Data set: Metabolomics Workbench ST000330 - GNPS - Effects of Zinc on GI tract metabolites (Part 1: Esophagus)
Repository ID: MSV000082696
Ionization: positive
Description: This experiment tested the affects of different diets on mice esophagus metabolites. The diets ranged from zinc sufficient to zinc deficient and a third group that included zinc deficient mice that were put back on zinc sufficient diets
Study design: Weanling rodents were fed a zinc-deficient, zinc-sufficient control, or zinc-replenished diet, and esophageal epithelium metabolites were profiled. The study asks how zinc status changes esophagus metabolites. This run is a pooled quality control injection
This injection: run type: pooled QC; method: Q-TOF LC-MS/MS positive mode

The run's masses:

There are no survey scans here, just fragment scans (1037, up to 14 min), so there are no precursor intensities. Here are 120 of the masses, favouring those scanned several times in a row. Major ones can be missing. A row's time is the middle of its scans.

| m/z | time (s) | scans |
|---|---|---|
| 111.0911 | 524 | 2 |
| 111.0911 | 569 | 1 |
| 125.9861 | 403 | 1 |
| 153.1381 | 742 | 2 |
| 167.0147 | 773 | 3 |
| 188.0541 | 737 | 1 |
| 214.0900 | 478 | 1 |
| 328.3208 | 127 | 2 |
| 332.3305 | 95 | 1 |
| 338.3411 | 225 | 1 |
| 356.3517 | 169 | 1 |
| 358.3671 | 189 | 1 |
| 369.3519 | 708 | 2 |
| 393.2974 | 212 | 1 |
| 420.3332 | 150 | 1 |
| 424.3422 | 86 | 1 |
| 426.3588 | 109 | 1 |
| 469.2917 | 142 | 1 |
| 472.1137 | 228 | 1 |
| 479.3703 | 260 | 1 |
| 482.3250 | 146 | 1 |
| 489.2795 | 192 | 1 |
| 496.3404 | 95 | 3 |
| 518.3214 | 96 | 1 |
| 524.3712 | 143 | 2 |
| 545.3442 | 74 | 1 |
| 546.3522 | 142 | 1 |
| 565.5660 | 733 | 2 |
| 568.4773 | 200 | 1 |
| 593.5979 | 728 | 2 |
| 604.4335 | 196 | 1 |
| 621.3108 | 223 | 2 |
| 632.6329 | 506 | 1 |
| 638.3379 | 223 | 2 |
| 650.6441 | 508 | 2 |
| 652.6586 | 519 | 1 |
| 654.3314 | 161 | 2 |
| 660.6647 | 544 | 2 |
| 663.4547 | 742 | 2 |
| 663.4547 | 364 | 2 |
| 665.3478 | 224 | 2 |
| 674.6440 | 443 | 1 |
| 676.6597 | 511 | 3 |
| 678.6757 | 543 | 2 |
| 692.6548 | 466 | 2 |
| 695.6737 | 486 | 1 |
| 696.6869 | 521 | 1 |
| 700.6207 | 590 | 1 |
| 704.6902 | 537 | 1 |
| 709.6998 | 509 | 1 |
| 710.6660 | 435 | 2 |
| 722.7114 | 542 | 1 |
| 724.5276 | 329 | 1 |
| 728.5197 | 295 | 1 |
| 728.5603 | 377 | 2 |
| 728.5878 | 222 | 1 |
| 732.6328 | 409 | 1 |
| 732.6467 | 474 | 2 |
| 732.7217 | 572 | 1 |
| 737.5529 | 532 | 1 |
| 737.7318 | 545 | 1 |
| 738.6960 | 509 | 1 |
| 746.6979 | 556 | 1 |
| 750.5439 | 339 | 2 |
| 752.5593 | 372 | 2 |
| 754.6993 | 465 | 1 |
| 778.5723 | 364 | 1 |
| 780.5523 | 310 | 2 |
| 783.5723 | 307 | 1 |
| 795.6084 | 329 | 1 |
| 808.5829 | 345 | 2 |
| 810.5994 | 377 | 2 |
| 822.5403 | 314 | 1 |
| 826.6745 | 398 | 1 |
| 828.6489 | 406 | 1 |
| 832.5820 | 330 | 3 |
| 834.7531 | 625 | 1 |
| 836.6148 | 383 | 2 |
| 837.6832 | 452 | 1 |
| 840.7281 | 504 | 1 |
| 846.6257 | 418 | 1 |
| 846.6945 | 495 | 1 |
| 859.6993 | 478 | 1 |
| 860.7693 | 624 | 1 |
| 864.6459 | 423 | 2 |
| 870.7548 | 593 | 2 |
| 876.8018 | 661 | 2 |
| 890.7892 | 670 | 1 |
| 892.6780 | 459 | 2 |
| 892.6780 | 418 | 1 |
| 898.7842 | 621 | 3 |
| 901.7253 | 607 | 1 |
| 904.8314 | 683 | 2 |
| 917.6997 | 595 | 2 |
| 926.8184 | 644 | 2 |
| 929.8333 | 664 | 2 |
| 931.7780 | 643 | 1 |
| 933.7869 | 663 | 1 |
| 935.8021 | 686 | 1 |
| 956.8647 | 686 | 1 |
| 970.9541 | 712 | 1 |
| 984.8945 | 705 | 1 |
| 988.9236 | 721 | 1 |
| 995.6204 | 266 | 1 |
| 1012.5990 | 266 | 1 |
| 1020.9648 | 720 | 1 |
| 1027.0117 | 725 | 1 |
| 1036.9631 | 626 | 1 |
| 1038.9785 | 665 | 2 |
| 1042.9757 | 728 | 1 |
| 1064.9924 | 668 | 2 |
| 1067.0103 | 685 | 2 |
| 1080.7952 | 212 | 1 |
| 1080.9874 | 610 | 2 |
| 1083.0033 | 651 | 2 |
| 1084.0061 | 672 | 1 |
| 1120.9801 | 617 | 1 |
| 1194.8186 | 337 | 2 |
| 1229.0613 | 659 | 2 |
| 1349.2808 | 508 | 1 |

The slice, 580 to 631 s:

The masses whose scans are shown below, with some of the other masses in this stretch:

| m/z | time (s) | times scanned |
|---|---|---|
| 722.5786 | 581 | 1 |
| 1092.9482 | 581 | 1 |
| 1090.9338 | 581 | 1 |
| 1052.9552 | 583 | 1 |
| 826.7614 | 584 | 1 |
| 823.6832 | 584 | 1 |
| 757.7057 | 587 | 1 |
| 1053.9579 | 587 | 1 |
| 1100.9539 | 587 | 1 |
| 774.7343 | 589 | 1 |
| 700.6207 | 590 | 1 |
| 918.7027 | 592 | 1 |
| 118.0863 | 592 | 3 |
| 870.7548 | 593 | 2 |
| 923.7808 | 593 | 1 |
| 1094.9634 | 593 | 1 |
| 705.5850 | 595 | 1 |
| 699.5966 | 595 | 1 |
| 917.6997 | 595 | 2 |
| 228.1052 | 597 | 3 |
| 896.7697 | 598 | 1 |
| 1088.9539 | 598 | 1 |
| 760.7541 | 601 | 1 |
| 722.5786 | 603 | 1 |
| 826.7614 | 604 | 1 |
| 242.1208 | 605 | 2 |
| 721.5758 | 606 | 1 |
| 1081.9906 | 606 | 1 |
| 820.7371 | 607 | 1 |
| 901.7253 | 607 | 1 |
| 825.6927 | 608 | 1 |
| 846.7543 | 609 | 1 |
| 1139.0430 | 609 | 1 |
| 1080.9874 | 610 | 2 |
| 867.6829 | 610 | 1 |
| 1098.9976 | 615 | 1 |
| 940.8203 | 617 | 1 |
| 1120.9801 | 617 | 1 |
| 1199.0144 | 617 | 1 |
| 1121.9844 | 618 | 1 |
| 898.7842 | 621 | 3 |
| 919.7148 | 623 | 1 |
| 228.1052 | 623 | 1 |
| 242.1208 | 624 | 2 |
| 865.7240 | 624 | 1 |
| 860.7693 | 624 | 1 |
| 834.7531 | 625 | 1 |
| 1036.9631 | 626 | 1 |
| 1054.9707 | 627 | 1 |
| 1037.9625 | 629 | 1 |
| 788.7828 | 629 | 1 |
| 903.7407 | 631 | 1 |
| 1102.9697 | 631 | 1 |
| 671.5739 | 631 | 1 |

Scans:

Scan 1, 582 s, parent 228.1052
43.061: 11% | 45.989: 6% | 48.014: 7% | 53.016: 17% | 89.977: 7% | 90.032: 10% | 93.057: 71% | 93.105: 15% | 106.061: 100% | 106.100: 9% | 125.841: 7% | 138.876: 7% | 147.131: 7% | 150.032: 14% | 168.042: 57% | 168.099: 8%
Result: Best ion formula, uncertain: C11H18NO2S+. The call may need more than this one scan. Much of the strong signal is not assigned to this ion.

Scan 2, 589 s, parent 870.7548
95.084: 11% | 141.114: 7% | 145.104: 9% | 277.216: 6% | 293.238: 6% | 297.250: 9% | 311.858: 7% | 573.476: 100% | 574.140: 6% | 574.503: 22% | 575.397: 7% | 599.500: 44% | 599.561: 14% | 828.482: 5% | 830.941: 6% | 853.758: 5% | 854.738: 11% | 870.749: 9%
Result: Composition C55H100NO6+; not identified further.

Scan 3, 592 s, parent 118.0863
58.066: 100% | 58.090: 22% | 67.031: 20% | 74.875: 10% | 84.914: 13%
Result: Composition C5H12NO2+; not identified further.

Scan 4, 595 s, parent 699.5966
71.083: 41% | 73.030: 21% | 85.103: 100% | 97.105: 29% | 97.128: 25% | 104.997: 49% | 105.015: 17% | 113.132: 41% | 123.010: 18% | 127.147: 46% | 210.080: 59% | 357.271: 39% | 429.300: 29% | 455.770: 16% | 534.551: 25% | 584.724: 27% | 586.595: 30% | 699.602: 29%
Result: No formula scored well. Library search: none.

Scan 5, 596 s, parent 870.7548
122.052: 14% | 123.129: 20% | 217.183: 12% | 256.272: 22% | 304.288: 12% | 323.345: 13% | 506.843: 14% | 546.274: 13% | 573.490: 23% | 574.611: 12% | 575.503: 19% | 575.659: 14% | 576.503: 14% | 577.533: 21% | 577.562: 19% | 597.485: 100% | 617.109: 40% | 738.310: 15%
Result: Best ion formula, uncertain: C55H100NO6+.

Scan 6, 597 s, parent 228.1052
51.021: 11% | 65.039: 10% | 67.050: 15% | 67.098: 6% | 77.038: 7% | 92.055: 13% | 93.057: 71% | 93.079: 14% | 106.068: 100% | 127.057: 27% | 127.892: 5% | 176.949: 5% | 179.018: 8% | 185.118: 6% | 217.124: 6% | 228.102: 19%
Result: Likely formula C11H17NO2S ([M+H]+, ion C11H18NO2S+). Estimated probability 0.79.
Annotated peaks:
  228.102 C11H18NO2S+ (precursor)
  127.057 C7H11S+
  106.068 C4H12NS+
  93.057 C6H7N+•
  77.038 C6H5+

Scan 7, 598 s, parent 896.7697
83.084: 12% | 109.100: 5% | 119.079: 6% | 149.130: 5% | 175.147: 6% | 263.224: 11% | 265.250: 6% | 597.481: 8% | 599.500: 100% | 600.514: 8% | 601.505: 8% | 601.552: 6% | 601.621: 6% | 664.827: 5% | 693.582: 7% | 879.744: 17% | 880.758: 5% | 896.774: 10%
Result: Lipid: TG 54:6 (C57H98O6, [M+NH4]+).
Annotated peaks:
  896.774 C57H102NO6+ (precursor)
  601.552 C40H73O3+
  599.500 C39H67O4+
  265.250 C18H33O+
  175.147 C13H19+
  109.100 C8H13+
  83.084 C6H11+

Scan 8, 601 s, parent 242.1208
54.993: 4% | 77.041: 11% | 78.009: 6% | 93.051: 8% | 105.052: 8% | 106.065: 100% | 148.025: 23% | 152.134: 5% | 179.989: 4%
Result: Likely formula C12H19NO2S ([M+H]+, ion C12H20NO2S+). Estimated probability 0.88. Class: Benzene and substituted derivatives.
Annotated peaks:
  106.065 C7H8N+
  77.041 C3H9S+

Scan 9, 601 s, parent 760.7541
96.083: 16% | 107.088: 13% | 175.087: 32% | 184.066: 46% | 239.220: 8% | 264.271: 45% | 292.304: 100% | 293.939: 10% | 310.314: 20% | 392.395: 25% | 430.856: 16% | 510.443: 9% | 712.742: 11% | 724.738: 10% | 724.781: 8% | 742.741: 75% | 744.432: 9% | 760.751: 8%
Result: Best ion formula, uncertain: C50H98NO3+. Much of the strong signal is not assigned to this ion.

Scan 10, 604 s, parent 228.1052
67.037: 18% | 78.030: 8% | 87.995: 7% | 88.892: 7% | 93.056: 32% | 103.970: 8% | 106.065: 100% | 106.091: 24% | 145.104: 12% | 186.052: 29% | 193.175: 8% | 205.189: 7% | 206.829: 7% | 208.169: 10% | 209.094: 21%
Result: Best ion formula, uncertain: C11H18NO2S+. Estimated probability 0.61.
Annotated peaks:
  145.104 C8H17S+ (C3HNO2 lost)
  106.065 C7H8N+
  93.056 C6H7N+•

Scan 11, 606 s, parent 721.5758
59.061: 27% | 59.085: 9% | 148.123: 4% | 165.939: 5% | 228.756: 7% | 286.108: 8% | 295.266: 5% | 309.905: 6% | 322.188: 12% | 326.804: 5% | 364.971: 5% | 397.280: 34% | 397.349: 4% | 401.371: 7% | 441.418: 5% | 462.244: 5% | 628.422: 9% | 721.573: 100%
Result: No formula scored well. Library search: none.

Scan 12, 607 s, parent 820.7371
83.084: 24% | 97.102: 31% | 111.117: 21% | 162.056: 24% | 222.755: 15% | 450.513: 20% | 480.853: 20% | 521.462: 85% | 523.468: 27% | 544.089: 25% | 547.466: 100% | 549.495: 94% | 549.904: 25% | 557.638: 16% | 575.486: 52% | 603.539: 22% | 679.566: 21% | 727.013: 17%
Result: No formula scored well. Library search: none.

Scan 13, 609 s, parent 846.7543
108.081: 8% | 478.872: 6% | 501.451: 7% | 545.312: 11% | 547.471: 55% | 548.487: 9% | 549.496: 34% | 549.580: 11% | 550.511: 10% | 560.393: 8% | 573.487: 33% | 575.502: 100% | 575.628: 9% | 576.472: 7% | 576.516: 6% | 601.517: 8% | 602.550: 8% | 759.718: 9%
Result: triacylglycerol; TG 50:3; C53H96O6; [M+NH4]+. Only the total of carbons and double bonds is known.
Annotated peaks:
  759.718 C50H95O4+ (C3H5NO2 lost)
  601.517 C39H69O4+
  576.516 C33H70NO6+
  548.487 C31H66NO6+
  547.471 C35H63O4+
  108.081 C7H10N+

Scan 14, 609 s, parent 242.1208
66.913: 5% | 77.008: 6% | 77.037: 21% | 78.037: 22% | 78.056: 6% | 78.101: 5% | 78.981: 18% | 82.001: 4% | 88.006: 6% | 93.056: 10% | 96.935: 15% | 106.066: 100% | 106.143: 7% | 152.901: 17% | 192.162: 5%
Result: Best ion formula, uncertain: C12H20NO2S+. A better scan would help confirm this.

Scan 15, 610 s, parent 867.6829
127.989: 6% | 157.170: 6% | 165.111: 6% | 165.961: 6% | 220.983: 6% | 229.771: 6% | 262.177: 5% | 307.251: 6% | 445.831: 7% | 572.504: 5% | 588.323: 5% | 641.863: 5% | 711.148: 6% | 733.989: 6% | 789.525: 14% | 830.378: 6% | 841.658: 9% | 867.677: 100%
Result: Comes out with scan 13, and the two masses fit one molecule, C53H96O6, as [M+NH4]+ there and [M+K]+ here. So this ion is probably C53H96KO6+.

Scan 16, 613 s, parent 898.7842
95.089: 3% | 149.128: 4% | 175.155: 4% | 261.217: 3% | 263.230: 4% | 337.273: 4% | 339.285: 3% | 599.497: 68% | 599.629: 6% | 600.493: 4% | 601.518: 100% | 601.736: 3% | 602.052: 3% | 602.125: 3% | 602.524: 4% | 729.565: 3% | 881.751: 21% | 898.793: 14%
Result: Level 3: TG 54:5 | C57H100O6 | [M+NH4]+.
Annotated peaks:
  881.751 C57H101O6+ (NH3 lost)

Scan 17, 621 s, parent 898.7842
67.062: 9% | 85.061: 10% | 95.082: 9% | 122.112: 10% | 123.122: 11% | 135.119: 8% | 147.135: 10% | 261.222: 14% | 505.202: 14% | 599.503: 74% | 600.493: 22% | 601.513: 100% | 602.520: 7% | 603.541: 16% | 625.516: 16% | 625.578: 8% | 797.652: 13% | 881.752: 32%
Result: [M+NH4]+ of TG 54:5, C57H100O6 (rule-based lipid annotation). Only the total of carbons and double bonds is known.
Annotated peaks:
  881.752 C57H101O6+ (NH3 lost)
  625.516 C41H69O4+

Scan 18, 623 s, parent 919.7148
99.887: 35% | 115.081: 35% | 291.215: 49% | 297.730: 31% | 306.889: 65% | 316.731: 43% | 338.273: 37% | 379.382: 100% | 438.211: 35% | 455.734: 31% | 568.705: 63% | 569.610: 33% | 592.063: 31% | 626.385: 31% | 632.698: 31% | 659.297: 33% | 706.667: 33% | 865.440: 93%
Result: Comes out with scan 16, and together they fit one molecule, C57H100O6, as [M+NH4]+ there and [M+K]+ here. So this ion is probably C57H100KO6+.

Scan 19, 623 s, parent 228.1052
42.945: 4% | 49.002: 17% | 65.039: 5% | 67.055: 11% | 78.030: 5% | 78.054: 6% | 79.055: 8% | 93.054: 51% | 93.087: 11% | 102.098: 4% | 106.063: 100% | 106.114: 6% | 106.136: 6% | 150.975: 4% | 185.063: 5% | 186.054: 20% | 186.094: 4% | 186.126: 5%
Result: Best ion formula, uncertain: C11H18NO2S+. The call may need more than this one scan. Much of the strong signal is not assigned to this ion.

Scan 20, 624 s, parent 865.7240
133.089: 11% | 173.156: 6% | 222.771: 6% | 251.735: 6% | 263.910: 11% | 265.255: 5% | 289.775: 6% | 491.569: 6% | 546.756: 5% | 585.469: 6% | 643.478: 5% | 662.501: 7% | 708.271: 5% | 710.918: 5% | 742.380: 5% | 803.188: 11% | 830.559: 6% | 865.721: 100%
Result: Composition C54H98NaO6+; not identified further. This ion alone may not settle the call.

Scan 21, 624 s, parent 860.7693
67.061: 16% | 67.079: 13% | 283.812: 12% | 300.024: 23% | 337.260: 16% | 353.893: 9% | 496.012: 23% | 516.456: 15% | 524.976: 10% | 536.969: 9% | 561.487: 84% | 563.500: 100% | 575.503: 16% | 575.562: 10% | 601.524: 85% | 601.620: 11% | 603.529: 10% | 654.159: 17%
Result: Composition C54H102NO6+; not identified further.

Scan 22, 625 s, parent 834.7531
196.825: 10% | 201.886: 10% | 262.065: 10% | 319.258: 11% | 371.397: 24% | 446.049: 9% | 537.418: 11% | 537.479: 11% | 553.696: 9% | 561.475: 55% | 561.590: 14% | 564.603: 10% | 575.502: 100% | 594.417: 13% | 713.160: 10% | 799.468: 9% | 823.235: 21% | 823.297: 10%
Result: Best ion formula, uncertain: C52H100NO6+.

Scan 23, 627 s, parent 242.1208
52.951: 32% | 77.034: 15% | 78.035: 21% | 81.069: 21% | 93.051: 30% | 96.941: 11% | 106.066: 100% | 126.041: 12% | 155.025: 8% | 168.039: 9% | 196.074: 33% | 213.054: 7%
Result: No formula scored well. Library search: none.

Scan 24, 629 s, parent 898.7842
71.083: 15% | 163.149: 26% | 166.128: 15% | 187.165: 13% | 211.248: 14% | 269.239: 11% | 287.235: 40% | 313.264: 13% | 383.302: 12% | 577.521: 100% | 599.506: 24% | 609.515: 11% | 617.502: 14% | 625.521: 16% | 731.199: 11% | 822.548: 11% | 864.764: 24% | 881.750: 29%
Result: Best ion formula, uncertain: C57H104NO6+.

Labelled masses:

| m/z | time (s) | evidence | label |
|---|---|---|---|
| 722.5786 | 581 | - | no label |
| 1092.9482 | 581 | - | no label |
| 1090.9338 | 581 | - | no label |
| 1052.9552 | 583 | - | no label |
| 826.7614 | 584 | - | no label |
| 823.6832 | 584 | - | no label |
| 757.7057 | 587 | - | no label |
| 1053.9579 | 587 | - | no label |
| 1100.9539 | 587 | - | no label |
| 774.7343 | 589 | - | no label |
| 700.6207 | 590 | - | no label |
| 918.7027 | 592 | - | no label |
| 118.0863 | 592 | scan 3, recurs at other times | probably C5H12NO2+ (perhaps background, or a peak's tail) |
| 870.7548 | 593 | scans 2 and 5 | probably C55H100NO6+ |
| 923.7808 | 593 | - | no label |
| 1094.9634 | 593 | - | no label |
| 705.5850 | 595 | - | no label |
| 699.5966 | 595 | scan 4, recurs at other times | no label (perhaps background, or a peak's tail) |
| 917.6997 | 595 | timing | probably [M+K]+ of the molecule that gives 896.7697 (TG 54:6) |
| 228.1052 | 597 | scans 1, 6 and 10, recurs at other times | probably C11H17NO2S [M+H]+ (perhaps background, or a peak's tail) |
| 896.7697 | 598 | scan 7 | TG 54:6, C57H98O6 [M+NH4]+ |
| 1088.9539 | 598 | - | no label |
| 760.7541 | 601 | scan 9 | tentatively C50H98NO3+ (the spectrum may be mixed) |
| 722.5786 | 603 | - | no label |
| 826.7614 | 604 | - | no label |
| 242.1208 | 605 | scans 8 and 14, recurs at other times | probably C12H19NO2S [M+H]+ (perhaps background, or a peak's tail) |
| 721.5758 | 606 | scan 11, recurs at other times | no label (perhaps background, or a peak's tail) |
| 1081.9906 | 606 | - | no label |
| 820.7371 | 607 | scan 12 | no label |
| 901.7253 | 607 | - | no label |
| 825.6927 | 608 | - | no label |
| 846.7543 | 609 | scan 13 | TG 50:3, C53H96O6 [M+NH4]+ |
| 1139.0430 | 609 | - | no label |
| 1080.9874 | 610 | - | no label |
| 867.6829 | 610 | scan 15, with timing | probably [M+K]+ of the molecule that gives 846.7543 (TG 50:3) |
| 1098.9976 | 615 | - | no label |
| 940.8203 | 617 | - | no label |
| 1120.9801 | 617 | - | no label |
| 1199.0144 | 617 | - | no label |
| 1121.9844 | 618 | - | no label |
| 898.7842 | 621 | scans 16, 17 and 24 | TG 54:5, C57H100O6 [M+NH4]+ |
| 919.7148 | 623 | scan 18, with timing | probably [M+K]+ of the molecule that gives 898.7842 (TG 54:5) |
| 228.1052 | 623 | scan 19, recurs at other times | tentatively C11H18NO2S+ (the spectrum may be mixed) (perhaps background, or a peak's tail) |
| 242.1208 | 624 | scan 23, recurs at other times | no label (perhaps background, or a peak's tail) |
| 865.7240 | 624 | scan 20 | probably C54H98NaO6+ |
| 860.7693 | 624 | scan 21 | probably C54H102NO6+ |
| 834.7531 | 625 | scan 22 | tentatively C52H100NO6+ |
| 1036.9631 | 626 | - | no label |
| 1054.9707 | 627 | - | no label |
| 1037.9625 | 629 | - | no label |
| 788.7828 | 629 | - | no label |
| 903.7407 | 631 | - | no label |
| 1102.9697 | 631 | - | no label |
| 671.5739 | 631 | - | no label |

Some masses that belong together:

- At 598 s, 2 masses probably come from one molecule, TG 54:6 (C57H98O6): 896.7697 [M+NH4]+ and 917.6997 [M+K]+.
- At 609 s, 2 masses probably come from one molecule, TG 50:3 (C53H96O6): 846.7543 [M+NH4]+ and 867.6829 [M+K]+.
- At 621 s, 2 masses probably come from one molecule, TG 54:5 (C57H100O6): 898.7842 [M+NH4]+ and 919.7148 [M+K]+.